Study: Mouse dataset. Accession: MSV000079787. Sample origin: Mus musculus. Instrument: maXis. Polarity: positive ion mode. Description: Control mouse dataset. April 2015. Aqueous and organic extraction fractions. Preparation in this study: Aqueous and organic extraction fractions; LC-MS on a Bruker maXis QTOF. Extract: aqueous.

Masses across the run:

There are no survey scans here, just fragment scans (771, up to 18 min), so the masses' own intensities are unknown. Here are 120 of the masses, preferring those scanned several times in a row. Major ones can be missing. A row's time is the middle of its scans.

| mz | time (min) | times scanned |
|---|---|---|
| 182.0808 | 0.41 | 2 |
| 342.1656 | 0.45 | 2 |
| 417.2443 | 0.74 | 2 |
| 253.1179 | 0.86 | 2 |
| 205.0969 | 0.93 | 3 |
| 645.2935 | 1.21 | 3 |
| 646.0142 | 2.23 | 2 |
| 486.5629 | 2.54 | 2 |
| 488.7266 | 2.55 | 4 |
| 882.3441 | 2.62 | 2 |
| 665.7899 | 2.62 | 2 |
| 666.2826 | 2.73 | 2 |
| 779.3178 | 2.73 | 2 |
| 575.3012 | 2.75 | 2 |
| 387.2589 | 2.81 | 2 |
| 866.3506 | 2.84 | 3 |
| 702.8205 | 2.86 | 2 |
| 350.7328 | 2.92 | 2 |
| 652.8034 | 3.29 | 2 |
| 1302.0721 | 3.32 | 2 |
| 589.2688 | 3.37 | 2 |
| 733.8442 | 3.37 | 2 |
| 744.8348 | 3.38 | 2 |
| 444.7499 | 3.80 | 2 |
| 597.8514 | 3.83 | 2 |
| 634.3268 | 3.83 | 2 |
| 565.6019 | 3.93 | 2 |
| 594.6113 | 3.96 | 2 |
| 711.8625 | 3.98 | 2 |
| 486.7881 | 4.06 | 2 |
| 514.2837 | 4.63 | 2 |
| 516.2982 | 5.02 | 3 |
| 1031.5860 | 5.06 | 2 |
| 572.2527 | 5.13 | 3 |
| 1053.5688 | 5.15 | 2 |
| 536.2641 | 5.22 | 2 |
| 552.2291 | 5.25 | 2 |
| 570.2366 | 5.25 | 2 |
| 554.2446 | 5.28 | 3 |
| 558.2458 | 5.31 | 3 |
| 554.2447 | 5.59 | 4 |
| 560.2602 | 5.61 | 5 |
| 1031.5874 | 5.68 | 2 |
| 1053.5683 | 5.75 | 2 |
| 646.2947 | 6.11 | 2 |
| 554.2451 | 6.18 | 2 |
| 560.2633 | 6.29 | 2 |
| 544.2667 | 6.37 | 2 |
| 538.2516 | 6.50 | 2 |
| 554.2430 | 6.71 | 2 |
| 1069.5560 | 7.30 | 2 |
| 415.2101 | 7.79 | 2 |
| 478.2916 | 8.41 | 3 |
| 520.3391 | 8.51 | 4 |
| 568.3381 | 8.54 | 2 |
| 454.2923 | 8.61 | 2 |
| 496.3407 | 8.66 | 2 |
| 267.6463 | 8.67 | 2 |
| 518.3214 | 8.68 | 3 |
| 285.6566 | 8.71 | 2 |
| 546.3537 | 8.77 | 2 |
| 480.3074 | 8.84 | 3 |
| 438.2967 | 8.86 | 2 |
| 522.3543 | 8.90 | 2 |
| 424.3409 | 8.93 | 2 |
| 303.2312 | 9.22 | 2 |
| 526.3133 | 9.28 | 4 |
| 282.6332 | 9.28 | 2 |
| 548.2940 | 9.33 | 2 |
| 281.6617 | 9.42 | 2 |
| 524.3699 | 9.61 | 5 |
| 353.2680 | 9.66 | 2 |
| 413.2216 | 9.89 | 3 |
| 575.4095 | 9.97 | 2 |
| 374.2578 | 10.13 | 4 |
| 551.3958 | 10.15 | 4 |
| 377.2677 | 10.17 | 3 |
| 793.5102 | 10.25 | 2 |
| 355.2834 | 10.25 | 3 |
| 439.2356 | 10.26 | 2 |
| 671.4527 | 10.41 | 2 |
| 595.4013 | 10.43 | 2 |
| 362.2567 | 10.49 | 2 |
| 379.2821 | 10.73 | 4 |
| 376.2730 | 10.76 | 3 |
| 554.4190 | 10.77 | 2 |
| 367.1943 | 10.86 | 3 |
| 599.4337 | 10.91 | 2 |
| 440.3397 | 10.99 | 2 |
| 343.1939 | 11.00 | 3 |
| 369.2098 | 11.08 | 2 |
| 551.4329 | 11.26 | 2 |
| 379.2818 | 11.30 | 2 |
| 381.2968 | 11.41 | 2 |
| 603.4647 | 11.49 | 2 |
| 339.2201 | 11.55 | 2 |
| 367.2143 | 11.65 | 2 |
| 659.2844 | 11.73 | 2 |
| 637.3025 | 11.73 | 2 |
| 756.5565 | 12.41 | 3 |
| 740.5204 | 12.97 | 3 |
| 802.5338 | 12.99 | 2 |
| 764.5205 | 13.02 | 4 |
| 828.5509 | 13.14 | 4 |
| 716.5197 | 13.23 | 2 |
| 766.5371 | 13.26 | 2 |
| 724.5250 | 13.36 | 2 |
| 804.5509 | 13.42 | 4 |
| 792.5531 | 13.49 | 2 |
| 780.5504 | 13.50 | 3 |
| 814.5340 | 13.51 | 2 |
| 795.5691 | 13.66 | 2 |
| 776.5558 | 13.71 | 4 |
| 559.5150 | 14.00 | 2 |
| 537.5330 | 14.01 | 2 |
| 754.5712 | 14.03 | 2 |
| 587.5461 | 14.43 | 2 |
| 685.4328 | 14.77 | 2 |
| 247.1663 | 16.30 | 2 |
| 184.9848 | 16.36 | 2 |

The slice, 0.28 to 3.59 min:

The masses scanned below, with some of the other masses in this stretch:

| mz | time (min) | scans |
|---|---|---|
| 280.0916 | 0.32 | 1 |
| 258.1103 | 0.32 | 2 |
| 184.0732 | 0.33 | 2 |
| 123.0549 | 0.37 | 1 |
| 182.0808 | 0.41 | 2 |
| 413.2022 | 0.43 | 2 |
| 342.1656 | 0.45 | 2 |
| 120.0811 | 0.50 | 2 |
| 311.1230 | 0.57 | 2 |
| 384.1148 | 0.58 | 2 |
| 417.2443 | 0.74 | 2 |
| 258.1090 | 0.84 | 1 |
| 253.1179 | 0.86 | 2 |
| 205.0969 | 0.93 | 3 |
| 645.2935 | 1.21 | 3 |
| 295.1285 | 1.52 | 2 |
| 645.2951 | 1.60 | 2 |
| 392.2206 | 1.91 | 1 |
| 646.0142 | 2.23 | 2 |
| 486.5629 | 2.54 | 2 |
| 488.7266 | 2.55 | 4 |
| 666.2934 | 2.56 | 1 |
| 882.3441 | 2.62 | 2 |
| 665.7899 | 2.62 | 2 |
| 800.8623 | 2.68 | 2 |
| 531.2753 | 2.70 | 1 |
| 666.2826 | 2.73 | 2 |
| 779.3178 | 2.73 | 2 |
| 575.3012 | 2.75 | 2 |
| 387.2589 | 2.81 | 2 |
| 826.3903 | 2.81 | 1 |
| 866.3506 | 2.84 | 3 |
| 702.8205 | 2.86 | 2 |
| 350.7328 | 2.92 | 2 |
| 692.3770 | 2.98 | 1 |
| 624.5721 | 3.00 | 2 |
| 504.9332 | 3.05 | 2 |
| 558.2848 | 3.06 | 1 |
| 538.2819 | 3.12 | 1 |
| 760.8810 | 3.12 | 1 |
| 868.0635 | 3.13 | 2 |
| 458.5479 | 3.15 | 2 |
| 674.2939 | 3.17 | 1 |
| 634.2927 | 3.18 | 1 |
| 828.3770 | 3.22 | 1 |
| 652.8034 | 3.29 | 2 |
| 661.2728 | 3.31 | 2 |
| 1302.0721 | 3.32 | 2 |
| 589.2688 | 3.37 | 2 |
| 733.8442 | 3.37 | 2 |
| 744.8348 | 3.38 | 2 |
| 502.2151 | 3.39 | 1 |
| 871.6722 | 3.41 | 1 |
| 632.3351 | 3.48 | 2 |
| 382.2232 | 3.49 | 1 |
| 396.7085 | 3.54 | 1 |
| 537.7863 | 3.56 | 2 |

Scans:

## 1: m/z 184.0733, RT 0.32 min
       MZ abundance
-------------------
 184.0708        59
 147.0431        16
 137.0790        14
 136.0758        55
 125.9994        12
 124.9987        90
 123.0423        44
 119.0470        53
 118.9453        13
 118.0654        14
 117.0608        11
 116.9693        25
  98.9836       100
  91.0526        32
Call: Neutral losses: C3H9N to 124.9987. Small ions: 136.0758 C8H10NO+, 118.0654 C8H8N+. Possible markers: 136.0758 (tyrosine immonium).

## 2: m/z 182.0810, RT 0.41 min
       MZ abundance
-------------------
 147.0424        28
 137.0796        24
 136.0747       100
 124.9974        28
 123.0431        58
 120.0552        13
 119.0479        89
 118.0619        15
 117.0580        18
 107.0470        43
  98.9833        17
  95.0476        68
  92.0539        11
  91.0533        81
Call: [M+H]+ of C9H11NO3, probably Tyrosine, NC(Cc1ccc(O)cc1)C(=O)O. Estimated probability 0.85. Class: Carboxylic acids and derivatives. A better scan would help confirm this.
Chance of each structure for C9H11NO3 [M+H]+:
  Tyrosine, NC(Cc1ccc(O)cc1)C(=O)O (0.85)
  other (0.15)
Peaks:
  91.0533 = C7H7+ benzyl/tropylium
  119.0479 = C8H7O+
  123.0431 = C7H7O2+
  136.0747 = C8H10NO+ tyrosine immonium
  147.0424 = C9H7O2+

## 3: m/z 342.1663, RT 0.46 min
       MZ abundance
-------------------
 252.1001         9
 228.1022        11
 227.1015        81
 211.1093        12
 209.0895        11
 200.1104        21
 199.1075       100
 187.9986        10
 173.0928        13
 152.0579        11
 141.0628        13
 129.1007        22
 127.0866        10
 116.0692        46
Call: Likely formula C15H23N3O6 ([M+H]+, ion C15H24N3O6+). A better scan would help confirm this. Estimated probability 0.71.
Chance of each structure for C15H23N3O6 [M+H]+:
  Pro-Glu-Pro, O=C(O)CCC(NC(=O)C1CCCN1)C(=O)N1CCCC1C(=O)O (0.16)
  other (0.84)
Peaks:
  116.0692 = C5H10NO2+
  127.0866 = C6H11N2O+
  129.1007 = C6H13N2O+
  152.0579 = C7H8N2O2+•
  199.1075 = C9H15N2O3+
  211.1093 = C13H13N3+•
  227.1015 = C10H15N2O4+

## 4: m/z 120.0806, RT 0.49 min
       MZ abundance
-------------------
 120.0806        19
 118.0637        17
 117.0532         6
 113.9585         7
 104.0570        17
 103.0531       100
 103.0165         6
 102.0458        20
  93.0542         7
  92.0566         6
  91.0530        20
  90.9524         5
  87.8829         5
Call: The ion is C8H10N+. A better scan would help confirm this. Estimated probability 0.98.
Peaks:
  91.0530 = C7H7+
  102.0458 = C8H6+•
  103.0531 = C8H7+
  120.0806 = precursor

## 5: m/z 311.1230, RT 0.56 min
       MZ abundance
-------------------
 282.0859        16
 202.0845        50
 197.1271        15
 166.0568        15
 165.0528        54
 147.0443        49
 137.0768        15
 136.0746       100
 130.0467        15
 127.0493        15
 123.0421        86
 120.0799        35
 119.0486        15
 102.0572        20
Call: [M+H]+ of C14H18N2O6; probably Glutamyltyrosine, NC(CCC(=O)NC(Cc1ccc(O)cc1)C(=O)O)C(=O)O or a near isomer. Estimated probability 0.76. Class: Carboxylic acids and derivatives.
Chance of each structure for C14H18N2O6 [M+H]+:
  Glutamyltyrosine, NC(CCC(=O)NC(Cc1ccc(O)cc1)C(=O)O)C(=O)O (0.47)
  alpha-Glutamyl-Tyrosine, NC(CCC(=O)O)C(=O)NC(Cc1ccc(O)cc1)C(=O)O (0.13)
  tyrosylglutamic acid, NC(Cc1ccc(O)cc1)C(=O)NC(CCC(=O)O)C(=O)O (0.04)
  other (0.36)
Peaks:
  119.0486 = C8H7O+
  120.0799 = C8H10N+
  127.0493 = C5H7N2O2+
  136.0746 = C8H10NO+
  147.0443 = C9H7O2+
  165.0528 = C9H9O3+
  197.1271 = C10H17N2O2+
  202.0845 = C12H12NO2+

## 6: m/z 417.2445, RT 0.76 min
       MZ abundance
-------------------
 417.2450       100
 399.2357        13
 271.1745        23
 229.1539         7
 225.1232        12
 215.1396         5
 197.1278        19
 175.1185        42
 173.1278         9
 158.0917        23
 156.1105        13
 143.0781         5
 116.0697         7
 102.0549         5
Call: Ion formula probably C17H33N6O6+. Estimated probability 0.59.
Chance of each structure for C17H32N6O6 [M+H]+:
  glutamylisoleucylarginine, CCC(C)C(NC(=O)C(N)CCC(=O)O)C(=O)NC(CCCN=C(N)N)C(=O)O (0.23)
  CC(C)CC(NC(=O)CCC(N)C(=O)O)C(=O)NC(CCCN=C(N)N)C(=O)O (0.12)
  glutamylleucylarginine, CC(C)CC(NC(=O)C(N)CCC(=O)O)C(=O)NC(CCCN=C(N)N)C(=O)O (0.04)
  other (0.61)
Peaks:
  102.0549 = C4H8NO2+
  116.0697 = C5H10NO2+
  158.0917 = C6H12N3O2+
  173.1278 = C8H17N2O2+
  175.1185 = C6H15N4O2+
  197.1278 = C10H17N2O2+
  215.1396 = C13H17N3+•
  225.1232 = C11H17N2O3+
  229.1539 = C11H21N2O3+
  271.1745 = C12H23N4O3+
  417.2450 = precursor

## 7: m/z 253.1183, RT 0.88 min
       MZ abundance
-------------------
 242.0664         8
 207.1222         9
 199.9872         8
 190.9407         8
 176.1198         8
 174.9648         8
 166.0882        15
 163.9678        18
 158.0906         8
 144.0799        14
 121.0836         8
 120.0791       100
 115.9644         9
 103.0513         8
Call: The ion is C12H17N2O4+. A better scan would help confirm this.

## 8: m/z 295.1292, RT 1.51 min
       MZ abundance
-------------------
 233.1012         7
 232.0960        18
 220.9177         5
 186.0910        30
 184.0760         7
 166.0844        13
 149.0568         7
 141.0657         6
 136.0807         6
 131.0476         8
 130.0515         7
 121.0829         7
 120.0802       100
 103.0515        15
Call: Tentatively Glutamylphenylalanine, NC(CCC(=O)NC(Cc1ccccc1)C(=O)O)C(=O)O (C14H18N2O5, [M+H]+). Estimated probability 0.58. Class: Carboxylic acids and derivatives.
Chance of each structure for C14H18N2O5 [M+H]+:
  Glutamylphenylalanine, NC(CCC(=O)NC(Cc1ccccc1)C(=O)O)C(=O)O (0.58)
  other (0.42)
Peaks:
  120.0802 = C8H10N+
  131.0476 = C9H7O+
  141.0657 = C6H9N2O2+
  186.0910 = C12H12NO+
  232.0960 = C13H14NO3+

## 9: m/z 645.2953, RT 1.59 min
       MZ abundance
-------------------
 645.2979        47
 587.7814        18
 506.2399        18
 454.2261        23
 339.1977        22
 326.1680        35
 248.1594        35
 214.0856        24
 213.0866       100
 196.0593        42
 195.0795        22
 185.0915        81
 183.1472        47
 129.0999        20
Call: Unassigned.

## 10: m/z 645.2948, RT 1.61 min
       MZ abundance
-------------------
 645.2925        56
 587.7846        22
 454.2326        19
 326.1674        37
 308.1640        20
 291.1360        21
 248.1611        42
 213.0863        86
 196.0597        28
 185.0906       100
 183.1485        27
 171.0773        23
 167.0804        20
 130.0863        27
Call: Small ions: 130.0863 C6H12NO2+.

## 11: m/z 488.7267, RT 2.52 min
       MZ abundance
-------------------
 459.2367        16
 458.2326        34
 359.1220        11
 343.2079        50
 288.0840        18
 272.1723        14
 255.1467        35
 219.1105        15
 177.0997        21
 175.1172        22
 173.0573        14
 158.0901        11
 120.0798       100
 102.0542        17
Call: Small ions: 120.0798 C8H10N+, 102.0542 C4H8NO2+. Possible markers: 120.0798 (phenylalanine immonium).

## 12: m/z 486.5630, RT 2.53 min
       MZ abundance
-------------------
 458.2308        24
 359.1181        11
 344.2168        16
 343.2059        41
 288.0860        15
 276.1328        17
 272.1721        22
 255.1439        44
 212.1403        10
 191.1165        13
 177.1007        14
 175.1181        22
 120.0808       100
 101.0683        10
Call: Small ions: 120.0808 C8H10N+. Possible markers: 120.0808 (phenylalanine immonium).

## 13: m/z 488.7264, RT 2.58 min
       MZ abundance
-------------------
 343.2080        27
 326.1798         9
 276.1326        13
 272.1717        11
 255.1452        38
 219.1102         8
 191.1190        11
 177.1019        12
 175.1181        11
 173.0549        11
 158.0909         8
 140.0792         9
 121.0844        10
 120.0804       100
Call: Small ions: 158.0909 C6H12N3O2+, 120.0804 C8H10N+. Possible markers: 120.0804 (phenylalanine immonium).

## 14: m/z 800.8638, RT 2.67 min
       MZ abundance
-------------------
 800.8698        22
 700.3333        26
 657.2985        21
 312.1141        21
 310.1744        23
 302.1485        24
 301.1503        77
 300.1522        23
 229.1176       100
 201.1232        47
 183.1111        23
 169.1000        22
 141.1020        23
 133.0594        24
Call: Small ions: 169.1000 C13H13+, 141.1020 C7H13N2O+.

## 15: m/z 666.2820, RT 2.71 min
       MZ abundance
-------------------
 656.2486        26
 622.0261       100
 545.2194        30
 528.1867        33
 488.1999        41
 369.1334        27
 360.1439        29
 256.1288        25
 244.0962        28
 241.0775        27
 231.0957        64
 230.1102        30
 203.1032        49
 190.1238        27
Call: No confident match or formula.

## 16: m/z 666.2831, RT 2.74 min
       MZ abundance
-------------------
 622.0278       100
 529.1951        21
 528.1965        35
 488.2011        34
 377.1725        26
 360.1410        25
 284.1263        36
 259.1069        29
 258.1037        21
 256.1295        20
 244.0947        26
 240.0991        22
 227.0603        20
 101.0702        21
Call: Small ions: 101.0702 C4H9N2O+.

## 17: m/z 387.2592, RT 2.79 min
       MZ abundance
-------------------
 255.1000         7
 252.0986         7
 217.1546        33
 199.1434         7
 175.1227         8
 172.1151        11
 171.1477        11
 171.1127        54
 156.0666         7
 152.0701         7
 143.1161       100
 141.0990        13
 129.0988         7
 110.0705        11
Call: Ion formula probably C18H35N4O5+.

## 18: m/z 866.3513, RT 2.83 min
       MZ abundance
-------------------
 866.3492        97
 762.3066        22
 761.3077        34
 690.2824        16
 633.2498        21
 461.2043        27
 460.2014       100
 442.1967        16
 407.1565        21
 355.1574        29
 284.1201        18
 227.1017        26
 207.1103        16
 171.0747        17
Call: Ion formula probably C36H52N9O16+. Estimated probability 0.68.
Chance of each structure for C36H51N9O16 [M+H]+:
  CC(NC(=O)CNC(=O)C(CCC(=O)O)NC(=O)C1CCCN1C(=O)C(CC(=O)O)NC(=O)CNC(=O)C(C)NC(=O)C(N)Cc1ccc(O)cc1)C(=O)NC(CO)C(=O)O (in silico) (0.12)
  other (0.88)
Peaks:
  171.0747 = C7H11N2O3+
  207.1103 = C9H13N5O+•
  761.3077 = C33H45N8O13+
  762.3066 = C34H46N6O14+•

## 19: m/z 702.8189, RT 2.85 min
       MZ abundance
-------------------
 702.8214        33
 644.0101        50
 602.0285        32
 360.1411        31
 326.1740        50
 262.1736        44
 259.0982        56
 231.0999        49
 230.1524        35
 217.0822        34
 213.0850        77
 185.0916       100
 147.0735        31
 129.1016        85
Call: Unknown.

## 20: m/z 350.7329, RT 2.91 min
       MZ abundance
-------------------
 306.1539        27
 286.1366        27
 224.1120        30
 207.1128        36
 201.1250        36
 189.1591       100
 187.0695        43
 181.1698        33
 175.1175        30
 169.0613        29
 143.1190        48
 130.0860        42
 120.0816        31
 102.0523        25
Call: Small ions: 130.0860 C6H12NO2+.

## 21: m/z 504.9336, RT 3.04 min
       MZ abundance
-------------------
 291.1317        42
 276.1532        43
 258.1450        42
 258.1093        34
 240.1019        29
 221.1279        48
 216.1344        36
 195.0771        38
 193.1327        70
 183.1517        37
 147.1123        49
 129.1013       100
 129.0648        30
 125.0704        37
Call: Small ions: 129.0648 C5H9N2O2+, 125.0704 C6H9N2O+.

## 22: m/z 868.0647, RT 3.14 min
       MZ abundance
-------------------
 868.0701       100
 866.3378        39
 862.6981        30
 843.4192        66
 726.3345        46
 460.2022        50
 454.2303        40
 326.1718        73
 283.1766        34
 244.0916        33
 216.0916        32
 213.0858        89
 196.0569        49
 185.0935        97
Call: Not annotated.

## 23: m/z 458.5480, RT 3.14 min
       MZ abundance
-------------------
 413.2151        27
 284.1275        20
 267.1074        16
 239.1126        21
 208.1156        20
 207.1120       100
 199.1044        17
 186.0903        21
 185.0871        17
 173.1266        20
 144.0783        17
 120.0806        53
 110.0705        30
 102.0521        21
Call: Small ions: 120.0806 C8H10N+, 110.0705 C5H8N3+. Possible markers: 120.0806 (phenylalanine immonium), 110.0705 (histidine immonium).

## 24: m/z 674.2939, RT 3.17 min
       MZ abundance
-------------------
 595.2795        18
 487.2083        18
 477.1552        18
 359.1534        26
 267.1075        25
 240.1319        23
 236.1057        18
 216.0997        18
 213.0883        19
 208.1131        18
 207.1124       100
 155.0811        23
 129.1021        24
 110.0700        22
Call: Small ions: 129.1021 C6H13N2O+, 110.0700 C5H8N3+. Possible markers: 110.0700 (histidine immonium).

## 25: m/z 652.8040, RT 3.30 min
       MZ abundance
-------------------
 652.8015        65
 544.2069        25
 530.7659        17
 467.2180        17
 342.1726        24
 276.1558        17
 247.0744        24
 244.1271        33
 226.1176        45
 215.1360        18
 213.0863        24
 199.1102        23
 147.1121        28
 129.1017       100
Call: Small ions: 147.1121 C6H15N2O2+, 129.1017 C6H13N2O+.

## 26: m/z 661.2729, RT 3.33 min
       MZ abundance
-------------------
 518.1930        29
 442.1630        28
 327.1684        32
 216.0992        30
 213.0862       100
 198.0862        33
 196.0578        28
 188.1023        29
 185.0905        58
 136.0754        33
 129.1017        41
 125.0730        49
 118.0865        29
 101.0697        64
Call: Small ions: 136.0754 C8H10NO+, 129.1017 C6H13N2O+, 118.0865 C5H12NO2+, 101.0697 C4H9N2O+. Possible markers: 136.0754 (tyrosine immonium).

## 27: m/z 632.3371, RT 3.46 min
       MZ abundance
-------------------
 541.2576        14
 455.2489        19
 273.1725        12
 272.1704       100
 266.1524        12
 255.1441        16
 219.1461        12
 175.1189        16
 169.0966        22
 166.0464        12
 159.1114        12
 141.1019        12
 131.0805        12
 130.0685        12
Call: Small ions: 141.1019 C7H13N2O+, 131.0805 C5H11N2O2+.

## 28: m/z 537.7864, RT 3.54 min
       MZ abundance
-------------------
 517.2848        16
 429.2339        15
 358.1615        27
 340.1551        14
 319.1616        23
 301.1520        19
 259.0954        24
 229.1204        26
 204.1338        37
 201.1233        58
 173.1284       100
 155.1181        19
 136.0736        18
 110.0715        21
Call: No annotation.

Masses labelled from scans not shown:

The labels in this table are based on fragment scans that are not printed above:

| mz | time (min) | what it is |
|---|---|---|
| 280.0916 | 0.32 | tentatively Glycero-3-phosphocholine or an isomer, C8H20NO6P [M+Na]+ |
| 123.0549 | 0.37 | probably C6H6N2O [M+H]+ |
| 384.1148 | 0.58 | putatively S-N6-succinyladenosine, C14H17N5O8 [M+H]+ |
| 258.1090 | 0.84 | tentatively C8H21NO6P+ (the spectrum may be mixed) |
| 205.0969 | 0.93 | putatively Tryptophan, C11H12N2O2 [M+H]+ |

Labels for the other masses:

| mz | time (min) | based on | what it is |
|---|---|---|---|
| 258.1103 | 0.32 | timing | probably [M+H]+ of the molecule that gives 280.0916 (tentatively Glycero-3-phosphocholine or an isomer) |
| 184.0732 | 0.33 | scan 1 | unlabelled |
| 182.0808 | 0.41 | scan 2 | likely Tyrosine, C9H11NO3 [M+H]+ |
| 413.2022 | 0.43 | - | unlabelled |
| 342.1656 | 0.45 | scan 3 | probably C15H23N3O6 [M+H]+ |
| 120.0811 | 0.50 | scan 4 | probably C8H10N+ |
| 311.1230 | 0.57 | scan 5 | likely Glutamyltyrosine or an isomer, C14H18N2O6 [M+H]+ |
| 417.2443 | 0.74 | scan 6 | tentatively C17H33N6O6+ |
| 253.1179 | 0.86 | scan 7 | probably C12H17N2O4+ |
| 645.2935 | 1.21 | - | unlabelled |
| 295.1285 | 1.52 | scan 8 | tentatively Glutamylphenylalanine, C14H18N2O5 [M+H]+ |
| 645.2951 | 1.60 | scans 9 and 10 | unlabelled |
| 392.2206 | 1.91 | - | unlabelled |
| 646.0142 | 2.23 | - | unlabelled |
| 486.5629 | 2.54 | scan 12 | unlabelled |
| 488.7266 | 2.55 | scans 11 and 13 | unlabelled |
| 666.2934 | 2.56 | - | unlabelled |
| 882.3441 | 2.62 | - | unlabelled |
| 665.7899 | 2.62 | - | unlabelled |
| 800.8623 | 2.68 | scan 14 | unlabelled |
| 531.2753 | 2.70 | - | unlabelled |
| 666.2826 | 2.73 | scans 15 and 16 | unlabelled |
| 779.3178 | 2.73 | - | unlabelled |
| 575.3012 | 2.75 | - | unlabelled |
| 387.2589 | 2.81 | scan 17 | tentatively C18H35N4O5+ |
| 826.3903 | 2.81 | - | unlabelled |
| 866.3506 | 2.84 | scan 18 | tentatively C36H52N9O16+ |
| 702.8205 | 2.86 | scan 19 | unlabelled |
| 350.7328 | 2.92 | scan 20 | unlabelled |
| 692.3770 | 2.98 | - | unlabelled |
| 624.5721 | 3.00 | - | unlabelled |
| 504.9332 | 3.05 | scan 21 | unlabelled |
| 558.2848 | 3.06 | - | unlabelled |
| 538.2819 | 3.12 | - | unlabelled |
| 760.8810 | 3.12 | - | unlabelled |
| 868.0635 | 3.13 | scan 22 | unlabelled |
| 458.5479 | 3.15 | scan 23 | unlabelled |
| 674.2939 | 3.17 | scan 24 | unlabelled |
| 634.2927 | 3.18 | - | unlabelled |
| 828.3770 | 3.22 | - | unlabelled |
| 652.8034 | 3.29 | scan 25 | unlabelled |
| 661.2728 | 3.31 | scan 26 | unlabelled |
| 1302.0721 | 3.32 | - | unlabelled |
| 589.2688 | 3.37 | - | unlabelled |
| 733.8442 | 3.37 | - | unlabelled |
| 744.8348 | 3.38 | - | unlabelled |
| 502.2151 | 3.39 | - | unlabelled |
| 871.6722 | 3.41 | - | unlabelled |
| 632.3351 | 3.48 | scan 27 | unlabelled |
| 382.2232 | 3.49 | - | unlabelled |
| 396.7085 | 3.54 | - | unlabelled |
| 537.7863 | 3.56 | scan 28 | unlabelled |

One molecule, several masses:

- At 0.32 min, 2 masses probably come from one molecule, tentatively Glycero-3-phosphocholine or an isomer (C8H20NO6P): 280.0916 [M+Na]+ and 258.1103 [M+H]+.